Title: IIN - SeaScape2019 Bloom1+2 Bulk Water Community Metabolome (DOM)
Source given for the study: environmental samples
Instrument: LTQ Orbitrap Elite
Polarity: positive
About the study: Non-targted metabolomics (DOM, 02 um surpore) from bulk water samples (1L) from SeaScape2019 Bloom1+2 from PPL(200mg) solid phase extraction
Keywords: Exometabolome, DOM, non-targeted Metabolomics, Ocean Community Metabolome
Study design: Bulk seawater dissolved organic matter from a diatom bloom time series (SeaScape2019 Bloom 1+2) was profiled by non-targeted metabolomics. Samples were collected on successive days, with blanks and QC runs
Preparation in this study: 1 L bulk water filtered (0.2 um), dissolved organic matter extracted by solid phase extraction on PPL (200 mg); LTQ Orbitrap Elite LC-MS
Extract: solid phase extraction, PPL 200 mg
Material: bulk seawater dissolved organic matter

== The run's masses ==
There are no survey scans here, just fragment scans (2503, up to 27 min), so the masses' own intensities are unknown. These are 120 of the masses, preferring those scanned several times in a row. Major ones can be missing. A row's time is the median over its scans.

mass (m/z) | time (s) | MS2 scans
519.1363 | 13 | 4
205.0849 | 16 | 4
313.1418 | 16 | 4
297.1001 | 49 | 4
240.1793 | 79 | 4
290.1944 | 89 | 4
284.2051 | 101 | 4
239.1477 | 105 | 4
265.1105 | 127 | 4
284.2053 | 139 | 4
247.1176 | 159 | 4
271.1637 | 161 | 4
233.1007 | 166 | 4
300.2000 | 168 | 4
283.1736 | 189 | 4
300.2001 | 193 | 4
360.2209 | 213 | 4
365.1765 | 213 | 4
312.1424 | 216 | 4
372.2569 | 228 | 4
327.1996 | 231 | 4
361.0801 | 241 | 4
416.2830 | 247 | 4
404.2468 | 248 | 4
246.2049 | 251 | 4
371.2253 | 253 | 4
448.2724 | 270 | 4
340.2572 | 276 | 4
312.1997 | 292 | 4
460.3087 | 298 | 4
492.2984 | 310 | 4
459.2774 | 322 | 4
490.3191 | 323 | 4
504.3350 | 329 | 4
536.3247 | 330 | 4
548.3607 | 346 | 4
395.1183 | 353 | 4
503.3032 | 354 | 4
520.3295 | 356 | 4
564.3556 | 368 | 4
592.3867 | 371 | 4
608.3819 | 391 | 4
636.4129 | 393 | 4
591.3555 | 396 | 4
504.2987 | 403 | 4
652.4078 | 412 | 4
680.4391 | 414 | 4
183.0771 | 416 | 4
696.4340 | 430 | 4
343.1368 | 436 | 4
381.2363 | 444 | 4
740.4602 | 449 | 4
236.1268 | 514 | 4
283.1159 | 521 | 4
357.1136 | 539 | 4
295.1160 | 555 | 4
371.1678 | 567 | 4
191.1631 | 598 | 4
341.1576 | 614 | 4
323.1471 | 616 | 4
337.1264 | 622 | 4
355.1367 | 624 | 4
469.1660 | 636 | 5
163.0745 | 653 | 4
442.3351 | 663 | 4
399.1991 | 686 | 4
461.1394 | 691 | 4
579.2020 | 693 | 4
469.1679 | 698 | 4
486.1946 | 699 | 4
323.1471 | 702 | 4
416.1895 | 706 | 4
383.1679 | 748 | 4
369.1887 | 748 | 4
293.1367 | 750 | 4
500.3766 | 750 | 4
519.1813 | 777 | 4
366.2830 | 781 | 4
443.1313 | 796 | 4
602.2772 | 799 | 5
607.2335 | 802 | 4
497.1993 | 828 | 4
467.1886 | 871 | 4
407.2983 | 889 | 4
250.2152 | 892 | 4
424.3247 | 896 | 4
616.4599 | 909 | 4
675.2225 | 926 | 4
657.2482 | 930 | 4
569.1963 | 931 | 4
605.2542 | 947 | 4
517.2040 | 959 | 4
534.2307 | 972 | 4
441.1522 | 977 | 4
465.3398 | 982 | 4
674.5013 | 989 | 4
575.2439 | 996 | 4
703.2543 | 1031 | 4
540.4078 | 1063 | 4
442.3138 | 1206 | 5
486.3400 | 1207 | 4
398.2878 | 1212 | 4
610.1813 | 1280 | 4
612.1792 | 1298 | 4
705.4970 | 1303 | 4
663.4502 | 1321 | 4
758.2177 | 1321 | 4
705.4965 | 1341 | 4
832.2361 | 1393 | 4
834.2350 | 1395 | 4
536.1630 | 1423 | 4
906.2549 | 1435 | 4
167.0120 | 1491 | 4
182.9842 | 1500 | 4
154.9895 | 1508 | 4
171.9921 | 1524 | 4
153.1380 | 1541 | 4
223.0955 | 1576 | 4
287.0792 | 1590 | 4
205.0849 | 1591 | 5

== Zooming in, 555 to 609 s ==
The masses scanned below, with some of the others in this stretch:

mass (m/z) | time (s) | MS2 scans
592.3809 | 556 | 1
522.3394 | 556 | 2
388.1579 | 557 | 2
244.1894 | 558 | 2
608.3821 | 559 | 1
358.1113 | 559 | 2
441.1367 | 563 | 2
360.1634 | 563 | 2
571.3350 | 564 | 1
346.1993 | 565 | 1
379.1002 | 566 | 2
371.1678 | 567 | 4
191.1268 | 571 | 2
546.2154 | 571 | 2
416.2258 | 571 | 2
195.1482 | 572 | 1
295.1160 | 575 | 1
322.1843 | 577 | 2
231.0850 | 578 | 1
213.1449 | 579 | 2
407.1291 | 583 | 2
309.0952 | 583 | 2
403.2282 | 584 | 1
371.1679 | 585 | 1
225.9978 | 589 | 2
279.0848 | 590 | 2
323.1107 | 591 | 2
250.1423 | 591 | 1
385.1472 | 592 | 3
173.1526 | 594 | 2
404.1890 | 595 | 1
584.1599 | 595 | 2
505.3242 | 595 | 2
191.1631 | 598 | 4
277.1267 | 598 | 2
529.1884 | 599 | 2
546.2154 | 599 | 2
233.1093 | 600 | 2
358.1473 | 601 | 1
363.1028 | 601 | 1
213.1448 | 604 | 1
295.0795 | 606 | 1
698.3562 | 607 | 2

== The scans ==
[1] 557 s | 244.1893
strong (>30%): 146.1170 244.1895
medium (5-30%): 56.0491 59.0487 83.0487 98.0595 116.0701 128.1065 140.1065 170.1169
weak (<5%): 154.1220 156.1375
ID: [M+H]+ of C13H25NO3; best candidate, uncertain: CC(C)(O)CON1C(C)(C)CC(=O)CC1(C)C. Estimated probability 0.63.
Annotated peaks:
  244.1895: precursor
  170.1169: C9H16NO2+ loss of C4H10O
  156.1375: C9H18NO+ loss of C4H8O2
  154.1220: C9H16NO+ loss of C4H10O2
  146.1170: C7H16NO2+ loss of C6H10O
  140.1065: C8H14NO+
  128.1065: C7H14NO+
  116.0701: C5H10NO2+
  98.0595: C5H8NO+
  83.0487: C5H7O+
  59.0487: C3H7O+
  56.0491: C3H6N+
Ranked candidates for C13H25NO3 [M+H]+:
  CC(C)(O)CON1C(C)(C)CC(=O)CC1(C)C, p=0.63
  CC(C)(O)CON1CCC(=O)C(C)(C)C1(C)C, p=0.07
  something else, p=0.30

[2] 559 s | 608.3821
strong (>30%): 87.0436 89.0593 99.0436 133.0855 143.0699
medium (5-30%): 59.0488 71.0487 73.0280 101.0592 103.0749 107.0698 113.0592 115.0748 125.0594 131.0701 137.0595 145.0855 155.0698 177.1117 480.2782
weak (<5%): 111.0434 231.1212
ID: Tentatively HO-PEG13-OH, OCCOCCOCCOCCOCCOCCOCCOCCOCCOCCOCCOCCOCCO or a related isomer (C26H54O14, [M+NH4]+). Estimated probability 0.51.
Annotated peaks:
  231.1212: C11H19O5+
  177.1117: C8H17O4+
  155.0698: C8H11O3+
  145.0855: C7H13O3+
  143.0699: C7H11O3+
  137.0595: C8H9O2+
  133.0855: C6H13O3+
  131.0701: C6H11O3+
  125.0594: C7H9O2+
  115.0748: C6H11O2+
  113.0592: C6H9O2+
  111.0434: C6H7O2+
  107.0698: C4H11O3+
  103.0749: C5H11O2+
  101.0592: C5H9O2+
  99.0436: C5H7O2+
  89.0593: C4H9O2+
  87.0436: C4H7O2+
  73.0280: C3H5O2+
  71.0487: C4H7O+
  59.0488: C3H7O+
Ranked candidates for C26H54O14 [M+NH4]+:
  HO-PEG13-OH, OCCOCCOCCOCCOCCOCCOCCOCCOCCOCCOCCOCCOCCO, p=0.17
  something else, p=0.83

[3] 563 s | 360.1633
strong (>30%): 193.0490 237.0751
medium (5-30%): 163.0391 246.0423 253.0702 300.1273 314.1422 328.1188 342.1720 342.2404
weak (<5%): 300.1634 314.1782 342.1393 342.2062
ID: Likely formula C16H22O8 ([M+NH4]+, ion C16H26NO8+).

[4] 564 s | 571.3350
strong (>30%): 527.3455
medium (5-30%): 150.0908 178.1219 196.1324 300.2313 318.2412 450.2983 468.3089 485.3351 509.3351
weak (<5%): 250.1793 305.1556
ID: Likely formula C32H46N2O7 ([M+H]+, ion C32H47N2O7+). This scan alone may not settle the call. Estimated probability 0.82.
Annotated peaks:
  527.3455: C31H47N2O5+ loss of CO2
  509.3351: C31H45N2O4+ loss of CH2O3
  485.3351: C29H45N2O4+ loss of C3H2O3
  468.3089: C29H42NO4+
  450.2983: C29H40NO3+
  318.2412: C20H32NO2+
  300.2313: C20H30NO+
  250.1793: C15H24NO2+
  196.1324: C11H18NO2+
  178.1219: C11H16NO+
  150.0908: C9H12NO+

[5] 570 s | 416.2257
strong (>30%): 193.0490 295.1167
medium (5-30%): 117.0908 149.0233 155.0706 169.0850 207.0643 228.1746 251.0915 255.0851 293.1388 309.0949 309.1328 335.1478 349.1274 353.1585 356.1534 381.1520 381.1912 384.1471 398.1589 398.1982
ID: Likely formula C20H30O8 ([M+NH4]+, ion C20H34NO8+). Estimated probability 0.80. Likely class: Benzene and substituted derivatives.
Annotated peaks:
  353.1585: C18H25O7+
  335.1478: C18H23O6+
  255.0851: C12H15O6+
  228.1746: C16H22N+
  207.0643: C11H11O4+
  193.0490: C10H9O4+
  169.0850: C9H13O3+
  155.0706: C8H11O3+
  149.0233: C8H5O3+
  117.0908: C6H13O2+

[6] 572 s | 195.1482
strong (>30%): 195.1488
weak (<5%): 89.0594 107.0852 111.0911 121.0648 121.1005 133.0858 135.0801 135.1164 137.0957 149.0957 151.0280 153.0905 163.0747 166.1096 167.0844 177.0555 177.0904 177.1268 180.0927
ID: Best ion formula, uncertain: C11H19N2O+. Estimated probability 0.74.
Annotated peaks:
  195.1488: precursor
  166.1096: C9H14N2O+•
  149.0957: C10H13O+ loss of CH6N2
  137.0957: C9H13O+ loss of C2H6N2
  135.1164: C10H15+ loss of CH4N2O
  135.0801: C9H11O+ loss of C2H8N2
  121.1005: C9H13+ loss of C2H6N2O
  121.0648: C8H9O+ loss of C3H10N2
  111.0911: C6H11N2+ loss of C5H8O
  107.0852: C8H11+ loss of C3H8N2O

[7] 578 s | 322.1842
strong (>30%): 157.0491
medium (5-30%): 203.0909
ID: Likely formula C14H24O7 ([M+NH4]+, ion C14H28NO7+). This scan alone may not settle the call. Estimated probability 0.89.
Annotated peaks:
  203.0909: C9H15O5+
  157.0491: C7H9O4+

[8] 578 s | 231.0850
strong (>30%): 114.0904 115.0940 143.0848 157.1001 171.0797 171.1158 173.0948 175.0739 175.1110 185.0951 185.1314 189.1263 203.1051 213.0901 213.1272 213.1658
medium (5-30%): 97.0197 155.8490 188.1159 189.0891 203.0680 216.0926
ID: Small ions: 143.0848 C11H11+. Formula: undetermined. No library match.

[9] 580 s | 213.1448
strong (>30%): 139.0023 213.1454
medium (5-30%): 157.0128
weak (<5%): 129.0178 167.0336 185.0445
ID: Best ion formula, uncertain: C10H22NaO3+. This ion alone may not settle the call.

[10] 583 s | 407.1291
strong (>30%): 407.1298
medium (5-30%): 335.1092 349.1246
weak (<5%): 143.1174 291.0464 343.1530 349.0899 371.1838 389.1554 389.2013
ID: Likely formula C18H24O9 ([M+Na]+, ion C18H24NaO9+). Estimated probability 0.74.
Annotated peaks:
  407.1298: precursor
  349.1246: C16H22NaO7+ loss of C2H2O2
  335.1092: C15H20NaO7+ loss of C3H4O2
  291.0464: C12H12NaO7+

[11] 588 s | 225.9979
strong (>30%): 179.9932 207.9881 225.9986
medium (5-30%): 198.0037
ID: Likely 2-(1,3-benzothiazol-2-ylsulfanyl)acetic acid, O=C(O)CSc1nc2ccccc2s1 (C9H7NO2S2, [M+H]+). Estimated probability 0.79. Likely class: Benzothiazoles.
Annotated peaks:
  225.9986: precursor
  207.9881: C9H6NOS2+ loss of H2O
  198.0037: C8H8NOS2+ loss of CO
  179.9932: C8H6NS2+ loss of CH2O2
Ranked candidates for C9H7NO2S2 [M+H]+:
  2-(1,3-benzothiazol-2-ylsulfanyl)acetic acid, O=C(O)CSc1nc2ccccc2s1, p=0.79
  something else, p=0.21

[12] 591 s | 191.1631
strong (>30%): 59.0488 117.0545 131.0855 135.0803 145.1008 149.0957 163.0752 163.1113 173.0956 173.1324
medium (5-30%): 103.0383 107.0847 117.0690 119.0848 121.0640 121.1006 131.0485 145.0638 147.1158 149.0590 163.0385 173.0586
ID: Ion formula C10H23O3+; adduct and structure open. This ion alone may not settle the call.

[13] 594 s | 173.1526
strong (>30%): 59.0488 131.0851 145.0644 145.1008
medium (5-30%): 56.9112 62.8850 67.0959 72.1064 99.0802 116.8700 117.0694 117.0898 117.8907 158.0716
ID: Ion formula C10H21O2+; adduct and structure open.

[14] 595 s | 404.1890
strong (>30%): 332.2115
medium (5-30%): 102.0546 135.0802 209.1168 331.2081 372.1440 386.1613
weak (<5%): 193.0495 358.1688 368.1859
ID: Small ions: 135.0802 C9H11O+, 102.0546 C4H8NO2+. Formula: undetermined. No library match.

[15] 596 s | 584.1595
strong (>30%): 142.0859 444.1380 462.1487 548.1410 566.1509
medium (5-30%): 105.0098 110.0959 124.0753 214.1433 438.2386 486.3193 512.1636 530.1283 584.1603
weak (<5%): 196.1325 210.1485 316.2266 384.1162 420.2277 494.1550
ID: Losses from the precursor: H2O to 566.1509, 2 H2O to 548.1410. Small ions: 142.0859 C7H12NO2+, 124.0753 C7H10NO+, 110.0959 C7H12N+. Formula: undetermined. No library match.

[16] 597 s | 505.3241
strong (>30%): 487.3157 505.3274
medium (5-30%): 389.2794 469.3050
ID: Likely formula C28H44N2O6 ([M+H]+, ion C28H45N2O6+). Estimated probability 0.89.
Annotated peaks:
  505.3274: precursor
  487.3157: C28H43N2O5+ loss of H2O
  469.3050: C28H41N2O4+ loss of 2 H2O
  389.2794: C23H37N2O3+

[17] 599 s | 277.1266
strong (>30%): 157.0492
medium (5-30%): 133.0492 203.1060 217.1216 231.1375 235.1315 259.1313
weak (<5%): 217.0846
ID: Likely Triethyl citrate, CCOC(=O)CC(O)(CC(=O)OCC)C(=O)OCC or a close isomer (C12H20O7, [M+H]+). Estimated probability 0.78.
Annotated peaks:
  157.0492: C7H9O4+
  133.0492: C5H9O4+
Ranked candidates for C12H20O7 [M+H]+:
  Triethyl citrate, CCOC(=O)CC(O)(CC(=O)OCC)C(=O)OCC, p=0.45
  diethyl 3-hydroxy-3-(2-methoxyacetyl)pentanedioate, CCOC(=O)CC(O)(CC(=O)OCC)C(=O)COC, p=0.03
  something else, p=0.52

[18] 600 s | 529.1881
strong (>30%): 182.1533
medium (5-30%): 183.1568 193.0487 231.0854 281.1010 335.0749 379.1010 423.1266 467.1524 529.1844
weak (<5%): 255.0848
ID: Likely formula C24H32O13 ([M+H]+, ion C24H33O13+). Some main peaks are unassigned, so the spectrum may be mixed.

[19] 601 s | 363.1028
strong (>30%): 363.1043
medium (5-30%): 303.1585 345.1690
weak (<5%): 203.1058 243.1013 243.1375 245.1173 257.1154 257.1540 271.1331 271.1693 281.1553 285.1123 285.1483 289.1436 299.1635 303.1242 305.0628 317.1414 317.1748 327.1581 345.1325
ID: Ion formula C16H20NaO8+; adduct and structure open. This ion alone may not settle the call.

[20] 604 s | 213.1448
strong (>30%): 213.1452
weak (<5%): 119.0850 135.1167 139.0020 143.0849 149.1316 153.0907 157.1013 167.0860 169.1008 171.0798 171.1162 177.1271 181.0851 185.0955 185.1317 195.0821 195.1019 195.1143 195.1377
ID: Best ion formula, uncertain: C10H22NaO3+. This ion alone may not settle the call.

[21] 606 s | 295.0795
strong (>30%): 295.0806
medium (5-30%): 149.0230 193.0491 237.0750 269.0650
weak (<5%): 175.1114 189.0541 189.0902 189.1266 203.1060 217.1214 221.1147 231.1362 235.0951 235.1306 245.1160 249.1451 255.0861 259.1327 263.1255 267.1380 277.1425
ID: Losses from the precursor: C6H10O4 to 149.0230. Candidate ion formulas, none certain: C14H15O7+ 0.86. Assuming C14H15O7+: peaks explained: 269.0650 C12H13O7+, 237.0750 C12H13O5+, 193.0491 C10H9O4+, 189.0902 C12H13O2+, 189.0541 C11H9O3+, 149.0230 C8H5O3+. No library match.

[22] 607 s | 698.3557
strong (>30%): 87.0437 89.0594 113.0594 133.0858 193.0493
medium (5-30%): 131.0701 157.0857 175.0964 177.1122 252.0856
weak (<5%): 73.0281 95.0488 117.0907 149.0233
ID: Likely formula C31H52O16 ([M+NH4]+, ion C31H56NO16+). Estimated probability 0.89.
Annotated peaks:
  252.0856: C12H14NO5+
  193.0493: C10H9O4+
  177.1122: C8H17O4+
  175.0964: C8H15O4+
  157.0857: C8H13O3+
  149.0233: C8H5O3+
  133.0858: C6H13O3+
  131.0701: C6H11O3+
  117.0907: C6H13O2+
  113.0594: C6H9O2+
  95.0488: C6H7O+
  89.0594: C4H9O2+
  87.0437: C4H7O2+
  73.0281: C3H5O2+

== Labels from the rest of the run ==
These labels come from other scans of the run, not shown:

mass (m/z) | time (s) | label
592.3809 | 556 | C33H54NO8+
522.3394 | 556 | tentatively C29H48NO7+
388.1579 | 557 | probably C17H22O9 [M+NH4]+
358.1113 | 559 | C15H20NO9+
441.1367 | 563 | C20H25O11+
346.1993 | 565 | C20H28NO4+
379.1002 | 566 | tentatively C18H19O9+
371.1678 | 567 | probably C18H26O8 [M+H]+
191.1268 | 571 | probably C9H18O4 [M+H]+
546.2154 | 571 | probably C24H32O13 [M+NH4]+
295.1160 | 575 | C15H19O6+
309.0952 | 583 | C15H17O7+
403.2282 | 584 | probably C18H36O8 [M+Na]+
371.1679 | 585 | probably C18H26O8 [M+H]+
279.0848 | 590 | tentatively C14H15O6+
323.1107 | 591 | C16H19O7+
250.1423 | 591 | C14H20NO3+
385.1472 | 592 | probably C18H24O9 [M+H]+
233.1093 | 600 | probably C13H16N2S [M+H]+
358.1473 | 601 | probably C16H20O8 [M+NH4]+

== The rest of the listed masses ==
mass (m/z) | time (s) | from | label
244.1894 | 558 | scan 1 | tentatively CC(C)(O)CON1C(C)(C)CC(=O)CC1(C)C, C13H25NO3 [M+H]+, usually a lab contaminant
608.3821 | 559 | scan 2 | tentatively HO-PEG13-OH or an isomer, C26H54O14 [M+NH4]+, usually a lab contaminant
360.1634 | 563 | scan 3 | probably C16H22O8 [M+NH4]+
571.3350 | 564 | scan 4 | probably C32H46N2O7 [M+H]+
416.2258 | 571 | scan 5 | probably C20H30O8 [M+NH4]+
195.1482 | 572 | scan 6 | tentatively C11H19N2O+
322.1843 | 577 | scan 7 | probably C14H24O7 [M+NH4]+
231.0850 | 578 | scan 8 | no label
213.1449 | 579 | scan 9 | tentatively C10H22NaO3+
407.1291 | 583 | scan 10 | probably C18H24O9 [M+Na]+
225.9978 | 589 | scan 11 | likely 2-(1,3-benzothiazol-2-ylsulfanyl)acetic acid, C9H7NO2S2 [M+H]+, usually a lab contaminant
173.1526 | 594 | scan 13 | probably C10H21O2+
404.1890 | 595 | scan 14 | no label
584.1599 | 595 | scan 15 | no label
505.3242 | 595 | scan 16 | probably C28H44N2O6 [M+H]+
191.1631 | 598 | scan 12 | probably C10H23O3+
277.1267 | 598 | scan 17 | likely Triethyl citrate or an isomer, C12H20O7 [M+H]+, usually a lab contaminant
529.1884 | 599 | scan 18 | probably C24H32O13 [M+H]+ (the spectrum may be mixed)
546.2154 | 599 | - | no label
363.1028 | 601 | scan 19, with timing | probably [M+Na]+ of the molecule that gives 358.1473 (C16H20O8)
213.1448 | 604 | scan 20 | tentatively C10H22NaO3+
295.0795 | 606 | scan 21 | no label
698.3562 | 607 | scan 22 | probably C31H52O16 [M+NH4]+

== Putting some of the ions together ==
- At 601 s, 2 masses probably come from one molecule, C16H20O8: 358.1473 [M+NH4]+ and 363.1028 [M+Na]+.